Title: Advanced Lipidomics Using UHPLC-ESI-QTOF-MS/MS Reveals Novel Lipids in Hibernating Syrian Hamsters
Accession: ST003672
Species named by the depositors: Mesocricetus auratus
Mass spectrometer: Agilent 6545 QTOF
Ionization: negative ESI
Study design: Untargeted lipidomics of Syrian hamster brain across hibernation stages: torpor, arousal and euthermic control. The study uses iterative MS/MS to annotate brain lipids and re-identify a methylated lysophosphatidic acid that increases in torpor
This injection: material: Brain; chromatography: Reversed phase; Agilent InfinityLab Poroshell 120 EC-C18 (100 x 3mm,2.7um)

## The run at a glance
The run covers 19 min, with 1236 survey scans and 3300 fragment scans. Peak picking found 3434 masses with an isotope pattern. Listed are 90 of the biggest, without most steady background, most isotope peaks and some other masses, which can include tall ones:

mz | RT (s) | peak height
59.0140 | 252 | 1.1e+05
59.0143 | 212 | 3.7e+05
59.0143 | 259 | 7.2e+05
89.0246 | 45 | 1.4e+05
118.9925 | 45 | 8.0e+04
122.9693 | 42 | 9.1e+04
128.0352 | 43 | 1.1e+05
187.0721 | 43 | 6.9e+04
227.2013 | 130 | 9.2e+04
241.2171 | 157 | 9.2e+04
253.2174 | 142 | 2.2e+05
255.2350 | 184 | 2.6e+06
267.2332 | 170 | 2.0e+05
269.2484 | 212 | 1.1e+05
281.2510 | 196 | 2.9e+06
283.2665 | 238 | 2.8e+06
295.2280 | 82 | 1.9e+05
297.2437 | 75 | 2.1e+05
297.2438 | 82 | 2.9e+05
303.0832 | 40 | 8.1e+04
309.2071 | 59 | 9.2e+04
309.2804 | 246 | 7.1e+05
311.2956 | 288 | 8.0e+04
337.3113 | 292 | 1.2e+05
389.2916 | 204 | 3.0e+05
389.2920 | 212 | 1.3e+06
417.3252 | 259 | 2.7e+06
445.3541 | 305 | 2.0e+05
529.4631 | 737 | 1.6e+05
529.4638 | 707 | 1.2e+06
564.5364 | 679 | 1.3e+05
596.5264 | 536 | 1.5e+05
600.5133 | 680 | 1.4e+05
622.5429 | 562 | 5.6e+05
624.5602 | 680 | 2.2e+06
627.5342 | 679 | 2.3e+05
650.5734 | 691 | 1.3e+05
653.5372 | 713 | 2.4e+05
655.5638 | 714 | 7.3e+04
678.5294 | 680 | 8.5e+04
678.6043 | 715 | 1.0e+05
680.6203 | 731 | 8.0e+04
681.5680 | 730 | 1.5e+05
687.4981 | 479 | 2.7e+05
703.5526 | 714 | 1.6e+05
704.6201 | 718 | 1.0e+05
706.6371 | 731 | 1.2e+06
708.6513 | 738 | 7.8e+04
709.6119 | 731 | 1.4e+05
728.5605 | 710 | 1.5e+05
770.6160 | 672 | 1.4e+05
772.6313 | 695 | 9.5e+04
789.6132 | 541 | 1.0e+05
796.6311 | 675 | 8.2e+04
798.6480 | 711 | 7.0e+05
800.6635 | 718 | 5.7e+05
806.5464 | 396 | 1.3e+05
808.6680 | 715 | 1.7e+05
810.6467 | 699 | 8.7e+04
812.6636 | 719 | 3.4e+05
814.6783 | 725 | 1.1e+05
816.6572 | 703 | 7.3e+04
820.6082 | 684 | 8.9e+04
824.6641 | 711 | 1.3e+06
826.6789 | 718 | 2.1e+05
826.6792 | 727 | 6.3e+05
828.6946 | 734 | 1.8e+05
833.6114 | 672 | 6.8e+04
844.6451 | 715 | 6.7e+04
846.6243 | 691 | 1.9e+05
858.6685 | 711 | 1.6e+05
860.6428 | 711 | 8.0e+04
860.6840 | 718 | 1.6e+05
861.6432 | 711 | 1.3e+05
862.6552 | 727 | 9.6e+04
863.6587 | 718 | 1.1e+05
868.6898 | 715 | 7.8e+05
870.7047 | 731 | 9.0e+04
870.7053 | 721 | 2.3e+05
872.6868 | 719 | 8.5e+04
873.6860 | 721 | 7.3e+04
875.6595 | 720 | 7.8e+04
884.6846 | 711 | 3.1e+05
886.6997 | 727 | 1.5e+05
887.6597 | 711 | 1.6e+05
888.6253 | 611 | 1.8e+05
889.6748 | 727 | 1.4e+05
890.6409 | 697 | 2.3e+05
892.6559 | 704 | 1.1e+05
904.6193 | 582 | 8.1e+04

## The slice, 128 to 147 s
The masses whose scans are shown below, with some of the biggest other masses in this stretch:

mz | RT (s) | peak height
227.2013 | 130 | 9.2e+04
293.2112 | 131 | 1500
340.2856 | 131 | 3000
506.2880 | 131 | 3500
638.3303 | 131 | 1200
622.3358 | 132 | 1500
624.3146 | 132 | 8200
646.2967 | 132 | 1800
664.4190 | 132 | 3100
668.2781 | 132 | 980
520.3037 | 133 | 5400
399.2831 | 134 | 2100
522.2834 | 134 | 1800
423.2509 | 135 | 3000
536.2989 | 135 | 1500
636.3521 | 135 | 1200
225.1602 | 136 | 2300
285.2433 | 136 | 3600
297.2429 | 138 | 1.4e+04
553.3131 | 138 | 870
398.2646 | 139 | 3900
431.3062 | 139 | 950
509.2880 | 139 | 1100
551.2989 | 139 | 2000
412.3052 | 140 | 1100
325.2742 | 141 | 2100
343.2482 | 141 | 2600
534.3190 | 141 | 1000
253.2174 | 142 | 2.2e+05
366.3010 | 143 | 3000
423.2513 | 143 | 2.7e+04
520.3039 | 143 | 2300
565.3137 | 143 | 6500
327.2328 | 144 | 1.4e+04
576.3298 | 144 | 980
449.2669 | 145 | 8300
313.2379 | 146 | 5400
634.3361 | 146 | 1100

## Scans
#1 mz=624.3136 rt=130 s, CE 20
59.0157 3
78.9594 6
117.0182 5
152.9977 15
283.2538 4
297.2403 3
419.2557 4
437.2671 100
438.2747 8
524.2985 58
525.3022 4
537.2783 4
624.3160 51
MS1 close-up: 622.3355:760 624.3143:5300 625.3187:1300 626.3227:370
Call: Fragment formulas: 524.2985 C24H47NO9P-, 437.2671 C21H42O7P-, 117.0182 C4H5O4-, 78.9594 O3P-. Ion formula C28H51NO12P-; adduct and structure open. Estimated probability 1.00. Likely class: Glycerophospholipids.

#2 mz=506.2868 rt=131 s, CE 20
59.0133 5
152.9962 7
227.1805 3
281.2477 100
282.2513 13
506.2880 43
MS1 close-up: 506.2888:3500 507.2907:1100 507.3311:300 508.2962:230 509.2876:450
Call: Peaks explained: 281.2477 C18H33O2-, 152.9962 C3H6O5P-, 59.0133 C2H3O2-. Ion C24H45NO8P-, likely [M-H]- of C24H46NO8P; structure open. Estimated probability 0.94. Likely class: Glycerophospholipids.
Ranked candidates for C24H46NO8P [M-H]-: 0.15 CCCCCCCCC=CCCCCCCCC(=O)OCC(COP(=O)(O)OCCN)OC=O (in silico) | 0.08 CCCCCCCCC=CCCCCCCCC(=O)OC(COC=O)COP(=O)(O)OCCN (in silico) | 0.77 not listed

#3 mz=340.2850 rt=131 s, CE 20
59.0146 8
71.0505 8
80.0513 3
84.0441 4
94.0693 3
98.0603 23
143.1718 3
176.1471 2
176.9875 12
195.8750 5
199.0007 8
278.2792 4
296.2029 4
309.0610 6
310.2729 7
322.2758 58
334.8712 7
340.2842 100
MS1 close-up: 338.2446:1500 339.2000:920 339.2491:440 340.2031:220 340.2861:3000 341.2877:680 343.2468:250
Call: Fragments: 322.2758 C20H36NO2-, 98.0603 C5H8NO-. Ion C20H38NO3-, likely [M-H]- of C20H39NO3; structure open. Estimated probability 0.71.

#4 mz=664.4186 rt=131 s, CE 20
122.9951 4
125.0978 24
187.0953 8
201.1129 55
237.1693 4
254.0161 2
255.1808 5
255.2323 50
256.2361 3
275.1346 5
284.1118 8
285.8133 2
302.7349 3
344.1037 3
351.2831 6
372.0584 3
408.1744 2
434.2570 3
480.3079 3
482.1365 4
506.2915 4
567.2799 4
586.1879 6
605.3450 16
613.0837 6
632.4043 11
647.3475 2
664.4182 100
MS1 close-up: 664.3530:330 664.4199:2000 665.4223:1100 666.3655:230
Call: Mass differences fit C3H9N to 605.3450. Fragment formulas: 605.3450 C30H54O10P-, 480.3079 C23H47NO7P-, 255.2323 C16H31O2-, 237.1693 C11H25O5-, 201.1129 C10H17O4-, 125.0978 C8H13O-. Tentatively the lipid PC 25:1;O2 (C33H64NO10P, [M-H]-). Estimated probability 0.53.

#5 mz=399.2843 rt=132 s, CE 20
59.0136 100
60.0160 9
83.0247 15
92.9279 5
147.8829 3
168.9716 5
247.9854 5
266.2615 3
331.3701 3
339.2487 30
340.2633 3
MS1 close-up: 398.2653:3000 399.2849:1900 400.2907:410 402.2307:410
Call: Fragments with one fitting formula: 83.0247 C3H3N2O-, 59.0136 C2H3O2-. Ranked ion formulas (unconfirmed): C21H39N2O5- 0.14. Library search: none.

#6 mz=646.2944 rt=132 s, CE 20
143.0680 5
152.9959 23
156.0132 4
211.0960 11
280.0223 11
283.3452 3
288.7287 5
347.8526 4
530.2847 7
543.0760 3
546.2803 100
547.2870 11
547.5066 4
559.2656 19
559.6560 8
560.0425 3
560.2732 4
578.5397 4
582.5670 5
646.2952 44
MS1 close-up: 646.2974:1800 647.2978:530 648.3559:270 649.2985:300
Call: Appears at about the same time as scan 1, and the two masses fit one molecule, C27H50NO10P, as [M+HCOO]- there and [M-H+HCOONa]- here. Going by this scan only: Tentatively the lipid PS 22:1;O2 (C28H52NO12P, [M+Na-2H]-). This ion alone may not settle the call. Estimated probability 0.54.

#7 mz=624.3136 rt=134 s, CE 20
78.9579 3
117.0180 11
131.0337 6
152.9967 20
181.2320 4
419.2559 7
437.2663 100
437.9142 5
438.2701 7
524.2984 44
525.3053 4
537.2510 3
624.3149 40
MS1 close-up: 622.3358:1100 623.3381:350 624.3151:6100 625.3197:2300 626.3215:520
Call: Comes out with scan 6, and the two masses fit one molecule, C28H52NO12P, as [M+Na-2H]- there and [M-H]- here. Tentatively the lipid PS 22:1;O2 (C28H52NO12P, [M-H]-). Estimated probability 0.61.

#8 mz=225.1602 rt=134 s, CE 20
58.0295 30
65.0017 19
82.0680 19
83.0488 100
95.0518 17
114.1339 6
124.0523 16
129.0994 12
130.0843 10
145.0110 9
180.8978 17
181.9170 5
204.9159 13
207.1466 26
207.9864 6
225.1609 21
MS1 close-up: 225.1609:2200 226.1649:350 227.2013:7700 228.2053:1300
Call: Best ion formula, uncertain: C12H21N2O2-. A better scan would help confirm this.

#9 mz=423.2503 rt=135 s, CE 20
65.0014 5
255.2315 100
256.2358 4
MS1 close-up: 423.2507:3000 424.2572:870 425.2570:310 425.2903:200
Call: Tentatively CCCCCCCCCCCCCCCC(=O)OCC(O)COP(=O)(O)OC or a related isomer (C20H41O7P, [M-H]-). Estimated probability 0.51. Likely class: Glycerophospholipids. A better scan would help confirm this.

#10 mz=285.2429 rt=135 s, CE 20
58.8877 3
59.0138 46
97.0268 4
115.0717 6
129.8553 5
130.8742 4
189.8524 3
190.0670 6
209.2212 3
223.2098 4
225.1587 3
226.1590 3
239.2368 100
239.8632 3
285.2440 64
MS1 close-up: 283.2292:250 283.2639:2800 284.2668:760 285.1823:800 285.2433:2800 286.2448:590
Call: Mass differences fit CH2O2 to 239.2368. Ranked ion formulas (unconfirmed): C17H33O3- 0.91. If C17H33O3-: fragment formulas: 239.2368 C16H31O-, 59.0138 C2H3O2-. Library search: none.

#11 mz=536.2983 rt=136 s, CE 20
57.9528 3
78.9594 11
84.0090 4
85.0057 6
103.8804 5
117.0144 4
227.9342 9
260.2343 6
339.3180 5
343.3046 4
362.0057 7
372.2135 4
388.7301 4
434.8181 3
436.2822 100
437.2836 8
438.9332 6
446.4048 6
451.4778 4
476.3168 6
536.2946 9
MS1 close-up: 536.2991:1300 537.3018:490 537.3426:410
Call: Best ion formula, uncertain: C25H47NO9P-. Estimated probability 0.58.

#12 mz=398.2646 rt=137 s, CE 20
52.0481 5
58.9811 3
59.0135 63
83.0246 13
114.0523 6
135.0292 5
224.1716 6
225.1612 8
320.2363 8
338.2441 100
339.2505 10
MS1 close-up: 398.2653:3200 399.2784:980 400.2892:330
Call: Mass differences fit C2H4O2 to 338.2441. Fragment formulas: 338.2441 C18H32N3O3-, 59.0135 C2H3O2-. Best ion formula, uncertain: C20H36N3O5-. Estimated probability 0.89.

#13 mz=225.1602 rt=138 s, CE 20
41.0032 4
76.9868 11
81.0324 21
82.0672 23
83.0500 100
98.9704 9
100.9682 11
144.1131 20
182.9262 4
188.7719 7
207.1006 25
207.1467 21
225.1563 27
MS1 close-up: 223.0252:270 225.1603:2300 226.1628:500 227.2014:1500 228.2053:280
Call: Ion C12H21N2O2-, likely [M-H]- of C12H22N2O2; structure open.

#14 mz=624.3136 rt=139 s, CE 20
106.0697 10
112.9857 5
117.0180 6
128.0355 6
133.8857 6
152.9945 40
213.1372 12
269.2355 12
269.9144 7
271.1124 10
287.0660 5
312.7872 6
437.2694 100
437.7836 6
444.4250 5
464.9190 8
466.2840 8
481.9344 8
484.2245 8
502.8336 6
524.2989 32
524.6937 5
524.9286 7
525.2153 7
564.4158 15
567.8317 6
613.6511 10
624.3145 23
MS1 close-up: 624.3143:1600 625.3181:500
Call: Comes out with scan 6, and the two masses fit one molecule, C28H52NO12P, as [M+Na-2H]- there and [M-H]- here. Tentatively the lipid PS 22:1;O2 (C28H52NO12P, [M-H]-). A better scan would help confirm this. Estimated probability 0.59.

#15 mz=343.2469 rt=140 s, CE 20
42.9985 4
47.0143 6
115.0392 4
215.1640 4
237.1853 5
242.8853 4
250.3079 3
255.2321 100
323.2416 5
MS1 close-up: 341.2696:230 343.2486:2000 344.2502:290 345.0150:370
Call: Ranked ion formulas (unconfirmed): C19H35O5- 0.52. If C19H35O5-: assigned product ions: 255.2321 C16H31O2-, 237.1853 C15H25O2-, 47.0143 CH3O2-. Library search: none.

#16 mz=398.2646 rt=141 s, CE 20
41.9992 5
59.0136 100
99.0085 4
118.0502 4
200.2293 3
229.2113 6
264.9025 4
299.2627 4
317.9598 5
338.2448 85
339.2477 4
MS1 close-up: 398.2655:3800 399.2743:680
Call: Mass differences fit C2H4O2 to 338.2448. Fragments: 338.2448 C18H32N3O3-, 59.0136 C2H3O2-, 41.9992 CNO-. Best ion formula, uncertain: C20H36N3O5-. Estimated probability 0.89.

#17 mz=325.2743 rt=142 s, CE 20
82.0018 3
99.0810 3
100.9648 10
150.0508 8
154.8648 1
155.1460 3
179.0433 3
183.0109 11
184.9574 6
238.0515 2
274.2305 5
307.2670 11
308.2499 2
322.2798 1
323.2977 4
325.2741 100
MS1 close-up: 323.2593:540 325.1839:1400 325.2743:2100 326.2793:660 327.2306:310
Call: Best ion formula, uncertain: C20H37O3-.

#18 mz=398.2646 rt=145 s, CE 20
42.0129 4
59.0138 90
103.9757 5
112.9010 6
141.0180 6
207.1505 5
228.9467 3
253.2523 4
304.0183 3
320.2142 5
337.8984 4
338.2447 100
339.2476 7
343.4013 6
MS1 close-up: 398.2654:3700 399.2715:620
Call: Mass differences fit C2H4O2 to 338.2447. Peaks explained: 338.2447 C18H32N3O3-, 59.0138 C2H3O2-. Best ion formula, uncertain: C20H36N3O5-. Estimated probability 0.89.

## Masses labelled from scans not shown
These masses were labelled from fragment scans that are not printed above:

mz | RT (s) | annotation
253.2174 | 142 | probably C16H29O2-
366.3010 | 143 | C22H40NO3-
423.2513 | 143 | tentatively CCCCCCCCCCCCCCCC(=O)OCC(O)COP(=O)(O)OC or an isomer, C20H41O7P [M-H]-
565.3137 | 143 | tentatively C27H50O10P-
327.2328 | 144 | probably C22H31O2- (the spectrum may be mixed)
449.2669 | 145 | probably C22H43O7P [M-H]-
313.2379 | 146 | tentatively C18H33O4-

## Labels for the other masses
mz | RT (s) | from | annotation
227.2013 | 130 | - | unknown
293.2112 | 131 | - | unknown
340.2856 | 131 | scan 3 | probably C20H39NO3 [M-H]-
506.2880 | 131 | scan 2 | probably C24H46NO8P [M-H]-
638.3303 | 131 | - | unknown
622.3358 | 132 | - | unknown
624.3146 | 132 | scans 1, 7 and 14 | tentatively PS 22:1;O2, C28H52NO12P [M-H]-
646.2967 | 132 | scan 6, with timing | probably [M+Na-2H]- of the molecule that gives 624.3146 (tentatively PS 22:1;O2)
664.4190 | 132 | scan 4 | tentatively PC 25:1;O2, C33H64NO10P [M-H]-
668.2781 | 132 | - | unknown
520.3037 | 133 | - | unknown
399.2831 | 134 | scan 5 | unknown
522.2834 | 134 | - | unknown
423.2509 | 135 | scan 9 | tentatively CCCCCCCCCCCCCCCC(=O)OCC(O)COP(=O)(O)OC or an isomer, C20H41O7P [M-H]-
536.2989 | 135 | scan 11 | tentatively C25H47NO9P-
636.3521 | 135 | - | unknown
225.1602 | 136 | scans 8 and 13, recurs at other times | probably C12H22N2O2 [M-H]- (perhaps background, or a peak's tail)
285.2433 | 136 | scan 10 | unknown
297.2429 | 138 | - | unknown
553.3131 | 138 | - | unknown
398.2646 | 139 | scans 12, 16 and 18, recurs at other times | tentatively C20H36N3O5- (perhaps background, or a peak's tail)
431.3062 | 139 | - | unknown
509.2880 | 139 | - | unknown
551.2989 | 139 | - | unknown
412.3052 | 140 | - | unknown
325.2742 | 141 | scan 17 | tentatively C20H37O3-
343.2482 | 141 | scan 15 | unknown
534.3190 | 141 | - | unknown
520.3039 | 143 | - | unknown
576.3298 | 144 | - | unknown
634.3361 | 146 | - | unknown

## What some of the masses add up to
- At 132 s, 2 masses probably come from one molecule, tentatively PS 22:1;O2 (C28H52NO12P): 624.3146 [M-H]- and 646.2967 [M+Na-2H]-.